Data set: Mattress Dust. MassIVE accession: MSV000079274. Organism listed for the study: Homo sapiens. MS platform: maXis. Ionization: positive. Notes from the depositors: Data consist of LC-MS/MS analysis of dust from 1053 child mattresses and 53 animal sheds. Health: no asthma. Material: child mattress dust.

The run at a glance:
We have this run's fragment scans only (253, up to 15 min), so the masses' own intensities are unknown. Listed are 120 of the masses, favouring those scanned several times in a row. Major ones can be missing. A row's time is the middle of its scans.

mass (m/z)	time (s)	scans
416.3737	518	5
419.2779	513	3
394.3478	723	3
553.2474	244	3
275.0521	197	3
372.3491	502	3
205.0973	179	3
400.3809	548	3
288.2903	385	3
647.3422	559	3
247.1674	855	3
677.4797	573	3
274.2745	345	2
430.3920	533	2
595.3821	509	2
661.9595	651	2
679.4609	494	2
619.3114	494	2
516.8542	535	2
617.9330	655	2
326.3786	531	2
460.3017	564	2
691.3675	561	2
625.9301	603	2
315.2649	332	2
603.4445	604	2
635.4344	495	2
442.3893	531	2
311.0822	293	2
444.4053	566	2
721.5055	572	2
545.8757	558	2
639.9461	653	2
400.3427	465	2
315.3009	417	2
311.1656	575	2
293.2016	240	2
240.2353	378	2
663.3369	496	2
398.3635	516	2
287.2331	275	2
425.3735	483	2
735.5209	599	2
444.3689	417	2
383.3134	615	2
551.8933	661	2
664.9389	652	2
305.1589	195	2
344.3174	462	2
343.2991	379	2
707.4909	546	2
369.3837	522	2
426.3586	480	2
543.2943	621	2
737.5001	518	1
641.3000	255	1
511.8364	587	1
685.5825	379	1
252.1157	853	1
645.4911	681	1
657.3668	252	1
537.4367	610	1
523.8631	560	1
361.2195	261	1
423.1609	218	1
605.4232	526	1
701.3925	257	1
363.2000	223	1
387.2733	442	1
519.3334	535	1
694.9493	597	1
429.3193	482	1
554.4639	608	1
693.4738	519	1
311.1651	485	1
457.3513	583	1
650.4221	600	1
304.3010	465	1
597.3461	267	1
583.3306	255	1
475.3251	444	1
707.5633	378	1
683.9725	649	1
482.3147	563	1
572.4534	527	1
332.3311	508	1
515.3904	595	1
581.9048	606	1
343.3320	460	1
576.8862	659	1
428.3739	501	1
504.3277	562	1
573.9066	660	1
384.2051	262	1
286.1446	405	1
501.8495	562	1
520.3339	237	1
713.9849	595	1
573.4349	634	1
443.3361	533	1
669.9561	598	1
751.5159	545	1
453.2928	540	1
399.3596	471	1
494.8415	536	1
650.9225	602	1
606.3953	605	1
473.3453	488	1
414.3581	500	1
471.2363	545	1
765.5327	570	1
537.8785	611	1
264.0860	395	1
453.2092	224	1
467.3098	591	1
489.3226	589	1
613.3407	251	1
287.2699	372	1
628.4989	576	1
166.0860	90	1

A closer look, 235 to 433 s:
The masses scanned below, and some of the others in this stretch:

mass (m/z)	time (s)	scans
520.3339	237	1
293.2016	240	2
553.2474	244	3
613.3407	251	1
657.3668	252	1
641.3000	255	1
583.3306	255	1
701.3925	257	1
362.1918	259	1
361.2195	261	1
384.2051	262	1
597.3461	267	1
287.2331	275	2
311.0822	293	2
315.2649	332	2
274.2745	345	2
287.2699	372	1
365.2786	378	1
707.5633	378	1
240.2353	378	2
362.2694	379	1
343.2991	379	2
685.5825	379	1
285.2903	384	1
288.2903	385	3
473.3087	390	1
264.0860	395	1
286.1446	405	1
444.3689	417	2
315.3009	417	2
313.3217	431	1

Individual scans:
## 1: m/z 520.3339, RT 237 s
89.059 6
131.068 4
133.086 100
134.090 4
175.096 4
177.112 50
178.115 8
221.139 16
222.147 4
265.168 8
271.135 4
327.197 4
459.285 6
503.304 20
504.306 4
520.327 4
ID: [M+NH4]+ of C22H46O12, probably undecaethylene glycol, OCCOCCOCCOCCOCCOCCOCCOCCOCCOCCOCCO. Class: Organooxygen compounds. This scan alone may not settle the call.
Annotated peaks:
m/z 520.327 precursor
m/z 503.304 C22H47O12+ (NH3 lost)
m/z 459.285 C20H43O11+ (*OCCOCCOCCOCCOCCOCCOCCOCCOCCOCCO)
m/z 222.147 C13H20NO2+
m/z 221.139 C10H21O5+ (*CCOCCOCCOCCOCCO)
m/z 177.112 C8H17O4+ (*CCOCCOCCOCCO)
m/z 133.086 C6H13O3+ (*CCOCCOCCO)
m/z 89.059 C4H9O2+ (*CCOCCO)
Ranked candidates for C22H46O12 [M+NH4]+:
undecaethylene glycol, OCCOCCOCCOCCOCCOCCOCCOCCOCCOCCOCCO 81%
none of these 19%

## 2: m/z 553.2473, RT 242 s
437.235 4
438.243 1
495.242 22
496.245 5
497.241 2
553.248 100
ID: Candidate ion formulas, none certain: C32H38KN2O4+, score 0.13. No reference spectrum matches.

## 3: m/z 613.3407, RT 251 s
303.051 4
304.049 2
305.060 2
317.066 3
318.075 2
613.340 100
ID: Composition C26H54NaO14+; not identified further. Another ion of the same compound would help confirm this.

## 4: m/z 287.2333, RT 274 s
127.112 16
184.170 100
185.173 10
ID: [M+H]+ of C15H30N2O3, probably carboxymethyl-dimethyl-[3-(octanoylamino)propyl]azanium, CCCCCCCC(=O)NCCC[N+](C)(C)CC(=O)[O-].
Annotated peaks:
m/z 184.170 C11H22NO+ (*CCCNC(=O)CCCCCCC)
m/z 127.112 C8H15O+ (*C(=O)CCCCCCC)
Ranked candidates for C15H30N2O3 [M+H]+:
carboxymethyl-dimethyl-[3-(octanoylamino)propyl]azanium, CCCCCCCC(=O)NCCC[N+](C)(C)CC(=O)[O-] 82%
none of these 18%

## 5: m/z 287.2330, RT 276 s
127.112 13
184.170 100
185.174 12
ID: [M+H]+ of C15H30N2O3, probably carboxymethyl-dimethyl-[3-(octanoylamino)propyl]azanium, CCCCCCCC(=O)NCCC[N+](C)(C)CC(=O)[O-].
Annotated peaks:
m/z 184.170 C11H22NO+ (*CCCNC(=O)CCCCCCC)
m/z 127.112 C8H15O+ (*C(=O)CCCCCCC)
Ranked candidates for C15H30N2O3 [M+H]+:
carboxymethyl-dimethyl-[3-(octanoylamino)propyl]azanium, CCCCCCCC(=O)NCCC[N+](C)(C)CC(=O)[O-] 82%
none of these 18%

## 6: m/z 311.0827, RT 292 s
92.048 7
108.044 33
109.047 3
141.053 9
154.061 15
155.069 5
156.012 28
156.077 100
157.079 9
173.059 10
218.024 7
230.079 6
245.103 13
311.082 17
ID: [M+H]+ of C12H14N4O4S, probably Sulfadimethoxine, COc1cc(NS(=O)(=O)c2ccc(N)cc2)nc(OC)n1. Class: Benzene and substituted derivatives.
Annotated peaks:
m/z 311.082 precursor
m/z 245.103 C12H13N4O2+ (H2O2S lost)
m/z 218.024 C6H8N3O4S+ (*S(=O)(=O)Nc1cc(OC)nc(OC)n1)
m/z 156.077 C6H10N3O2+ (*Nc1cc(OC)nc(OC)n1)
m/z 156.012 C6H6NO2S+ (*S(=O)(=O)c1ccc(N)cc1)
m/z 155.069 C8H11O3+
m/z 154.061 C6H8N3O2+ (*Nc1cc(OC)nc(OC)n1)
m/z 108.044 C6H6NO+
m/z 92.048 C6H6N+ (*c1ccc(N)cc1)
Ranked candidates for C12H14N4O4S [M+H]+:
Sulfadimethoxine, COc1cc(NS(=O)(=O)c2ccc(N)cc2)nc(OC)n1 78%
sulphamoprine, COc1cc(OC)nc(NS(=O)(=O)c2ccc(N)cc2)n1 9%
Sulfadoxine, COc1ncnc(NS(=O)(=O)c2ccc(N)cc2)c1OC 5%
none of these 8%

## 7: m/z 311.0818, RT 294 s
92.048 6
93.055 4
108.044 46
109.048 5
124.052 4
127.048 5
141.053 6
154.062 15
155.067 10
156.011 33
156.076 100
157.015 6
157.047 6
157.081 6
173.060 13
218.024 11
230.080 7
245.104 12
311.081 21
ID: [M+H]+ of C12H14N4O4S, probably Sulfadimethoxine, COc1cc(NS(=O)(=O)c2ccc(N)cc2)nc(OC)n1. Class: Benzene and substituted derivatives.
Annotated peaks:
m/z 311.081 precursor
m/z 245.104 C12H13N4O2+ (H2O2S lost)
m/z 218.024 C6H8N3O4S+ (*S(=O)(=O)Nc1cc(OC)nc(OC)n1)
m/z 156.076 C6H10N3O2+ (*Nc1cc(OC)nc(OC)n1)
m/z 156.011 C6H6NO2S+ (*S(=O)(=O)c1ccc(N)cc1)
m/z 154.062 C6H8N3O2+ (*Nc1cc(OC)nc(OC)n1)
m/z 108.044 C6H6NO+
m/z 92.048 C6H6N+ (*c1ccc(N)cc1)
Ranked candidates for C12H14N4O4S [M+H]+:
Sulfadimethoxine, COc1cc(NS(=O)(=O)c2ccc(N)cc2)nc(OC)n1 78%
sulphamoprine, COc1cc(OC)nc(NS(=O)(=O)c2ccc(N)cc2)n1 9%
Sulfadoxine, COc1ncnc(NS(=O)(=O)c2ccc(N)cc2)c1OC 5%
none of these 8%

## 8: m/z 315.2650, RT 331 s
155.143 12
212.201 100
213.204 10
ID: [M+H]+ of C17H34N2O3; best candidate, uncertain: 2-[3-(decanoylamino)propyl-dimethylazaniumyl]acetate, CCCCCCCCCC(=O)NCCC[N+](C)(C)CC(=O)[O-].
Annotated peaks:
m/z 212.201 C13H26NO+
m/z 155.143 C10H19O+
Ranked candidates for C17H34N2O3 [M+H]+:
2-[3-(decanoylamino)propyl-dimethylazaniumyl]acetate, CCCCCCCCCC(=O)NCCC[N+](C)(C)CC(=O)[O-] 54%
none of these 46%

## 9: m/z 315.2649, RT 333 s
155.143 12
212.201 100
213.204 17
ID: [M+H]+ of C17H34N2O3; best candidate, uncertain: 2-[3-(decanoylamino)propyl-dimethylazaniumyl]acetate, CCCCCCCCCC(=O)NCCC[N+](C)(C)CC(=O)[O-].
Annotated peaks:
m/z 212.201 C13H26NO+
m/z 155.143 C10H19O+
Ranked candidates for C17H34N2O3 [M+H]+:
2-[3-(decanoylamino)propyl-dimethylazaniumyl]acetate, CCCCCCCCCC(=O)NCCC[N+](C)(C)CC(=O)[O-] 54%
none of these 46%

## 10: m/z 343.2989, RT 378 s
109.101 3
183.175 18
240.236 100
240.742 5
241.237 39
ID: Composition C19H39N2O3+; not identified further. Another ion of the same compound would help confirm this. Some main peaks are unassigned, so the spectrum may be mixed.

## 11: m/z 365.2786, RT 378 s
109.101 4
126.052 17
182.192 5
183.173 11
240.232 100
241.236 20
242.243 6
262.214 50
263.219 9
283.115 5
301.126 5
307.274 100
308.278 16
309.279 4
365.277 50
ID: Lauramidopropyl betaine, CCCCCCCCCCCC(=O)NCCC[N+](C)(C)CC(=O)[O-] or a close isomer (C19H38N2O3, [M+Na]+). Class: Carboxylic acids and derivatives.
Annotated peaks:
m/z 365.277 precursor
m/z 240.232 C15H30NO+
m/z 183.173 C12H23O+
m/z 182.192 C12H24N+
m/z 126.052 C4H9NNaO2+
m/z 109.101 C8H13+

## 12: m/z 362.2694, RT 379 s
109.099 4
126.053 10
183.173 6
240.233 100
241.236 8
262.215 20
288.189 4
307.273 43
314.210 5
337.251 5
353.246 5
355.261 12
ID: Best ion formula, uncertain: C20H37NNaO3+. Another ion of the same compound would help confirm this.
Annotated peaks:
m/z 240.233 C15H30NO+
m/z 183.173 C12H23O+

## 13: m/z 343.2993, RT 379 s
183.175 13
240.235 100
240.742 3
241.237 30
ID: Comes out with scan 11, and the two masses fit one molecule, C19H38N2O3, as [M+Na]+ there and [M+H]+ here. That would make the ion C19H39N2O3+.

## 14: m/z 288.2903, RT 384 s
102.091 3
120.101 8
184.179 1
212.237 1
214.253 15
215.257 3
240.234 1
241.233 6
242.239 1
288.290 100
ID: [M]+ of C17H38NO2; a weak lead is 2,3-dihydroxypropyl-dodecyl-dimethylazanium, CCCCCCCCCCCC[N+](C)(C)CC(O)CO or something close to it.
Annotated peaks:
m/z 288.290 precursor
m/z 240.234 C15H30NO+
m/z 214.253 C14H32N+ (C3H6O2 lost)
m/z 212.237 C14H30N+ (C3H8O2 lost)
m/z 120.101 C5H14NO2+
m/z 102.091 C5H12NO+

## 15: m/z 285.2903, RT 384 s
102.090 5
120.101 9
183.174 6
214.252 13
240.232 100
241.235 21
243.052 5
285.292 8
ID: Likely N-[3-(Dimethylamino)propyl]dodecanamide, CCCCCCCCCCCC(=O)NCCCN(C)C or a close isomer (C17H36N2O, [M+H]+). Class: Fatty Acyls.
Annotated peaks:
m/z 285.292 precursor
m/z 240.232 C15H30NO+ (C2H7N lost)
m/z 214.252 C14H32N+ (C3H5NO lost)
m/z 183.174 C12H23O+
m/z 102.090 C5H12NO+

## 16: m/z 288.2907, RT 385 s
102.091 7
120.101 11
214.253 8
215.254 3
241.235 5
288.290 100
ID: [M]+ of C17H38NO2; a weak lead is 2,3-dihydroxypropyl-dodecyl-dimethylazanium, CCCCCCCCCCCC[N+](C)(C)CC(O)CO or something close to it.
Annotated peaks:
m/z 288.290 precursor
m/z 214.253 C14H32N+ (C3H6O2 lost)
m/z 120.101 C5H14NO2+
m/z 102.091 C5H12NO+

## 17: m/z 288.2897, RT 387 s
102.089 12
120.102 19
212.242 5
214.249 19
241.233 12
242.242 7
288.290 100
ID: Composition C17H38NO2+; not identified further. This scan alone may not settle the call.

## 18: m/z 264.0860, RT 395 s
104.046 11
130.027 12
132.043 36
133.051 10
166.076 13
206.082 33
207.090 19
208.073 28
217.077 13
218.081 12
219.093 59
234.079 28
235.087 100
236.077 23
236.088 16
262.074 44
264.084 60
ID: Probably not a sample metabolite as such: calcium adduct ion, CaC11H18N3S+.

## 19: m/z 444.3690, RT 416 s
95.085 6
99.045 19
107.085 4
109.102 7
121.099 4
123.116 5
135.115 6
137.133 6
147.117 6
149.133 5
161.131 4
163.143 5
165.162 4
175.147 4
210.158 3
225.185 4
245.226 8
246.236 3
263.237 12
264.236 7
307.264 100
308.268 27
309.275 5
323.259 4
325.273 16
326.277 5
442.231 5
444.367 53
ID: Small ions: 149.133 C11H17+, 137.133 C10H17+, 109.102 C8H13+. No formula scored well. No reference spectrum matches.

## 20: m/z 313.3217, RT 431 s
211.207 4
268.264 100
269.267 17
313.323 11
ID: Likely N-[3-(dimethylamino)propyl]tetradecanamide, CCCCCCCCCCCCCC(=O)NCCCN(C)C or a close isomer (C19H40N2O, [M+H]+). Class: Fatty Acyls.
Annotated peaks:
m/z 313.323 precursor
m/z 268.264 C17H34NO+ (C2H7N lost)
m/z 211.207 C14H27O+

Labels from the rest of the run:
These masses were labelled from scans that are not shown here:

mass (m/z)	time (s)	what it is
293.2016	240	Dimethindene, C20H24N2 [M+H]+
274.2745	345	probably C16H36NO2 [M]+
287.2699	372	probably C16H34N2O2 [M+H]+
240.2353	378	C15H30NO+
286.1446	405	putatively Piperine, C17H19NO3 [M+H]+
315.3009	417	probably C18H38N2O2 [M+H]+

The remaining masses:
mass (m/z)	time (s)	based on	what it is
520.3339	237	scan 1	likely undecaethylene glycol, C22H46O12 [M+NH4]+, usually a lab contaminant
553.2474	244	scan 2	not assigned
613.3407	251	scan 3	probably C26H54NaO14+
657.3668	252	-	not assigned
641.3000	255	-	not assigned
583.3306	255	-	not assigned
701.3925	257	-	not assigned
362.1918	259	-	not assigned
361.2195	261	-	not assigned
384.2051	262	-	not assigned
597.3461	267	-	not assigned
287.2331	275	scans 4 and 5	likely carboxymethyl-dimethyl-[3-(octanoylamino)propyl]azanium, C15H30N2O3 [M+H]+, usually a lab contaminant
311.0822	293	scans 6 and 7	likely Sulfadimethoxine, C12H14N4O4S [M+H]+, often an added standard
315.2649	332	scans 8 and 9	tentatively 2-[3-(decanoylamino)propyl-dimethylazaniumyl]acetate, C17H34N2O3 [M+H]+, usually a lab contaminant
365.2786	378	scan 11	Lauramidopropyl betaine or an isomer, C19H38N2O3 [M+Na]+, usually a lab contaminant
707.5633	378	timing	probably [2M+Na]+ of the molecule that gives 365.2786 (Lauramidopropyl betaine or an isomer), usually a lab contaminant
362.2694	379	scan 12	tentatively C20H37NNaO3+
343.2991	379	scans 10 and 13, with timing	probably [M+H]+ of the molecule that gives 365.2786 (Lauramidopropyl betaine or an isomer), usually a lab contaminant
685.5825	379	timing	probably [2M+H]+ of the molecule that gives 365.2786 (Lauramidopropyl betaine or an isomer), usually a lab contaminant
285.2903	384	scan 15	likely N-[3-(Dimethylamino)propyl]dodecanamide or an isomer, C17H36N2O [M+H]+, usually a lab contaminant
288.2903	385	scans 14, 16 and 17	tentatively 2,3-dihydroxypropyl-dodecyl-dimethylazanium or an isomer, C17H38NO2 [M]+, usually a lab contaminant
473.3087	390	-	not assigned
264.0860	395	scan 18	probably a calcium adduct ion
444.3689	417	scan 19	not assigned
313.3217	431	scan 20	likely N-[3-(dimethylamino)propyl]tetradecanamide or an isomer, C19H40N2O [M+H]+, usually a lab contaminant

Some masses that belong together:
- At 378 s, 4 masses probably come from one molecule, Lauramidopropyl betaine or an isomer (C19H38N2O3), usually a lab contaminant: 365.2786 [M+Na]+, 343.2991 [M+H]+, 685.5825 [2M+H]+ and 707.5633 [2M+Na]+.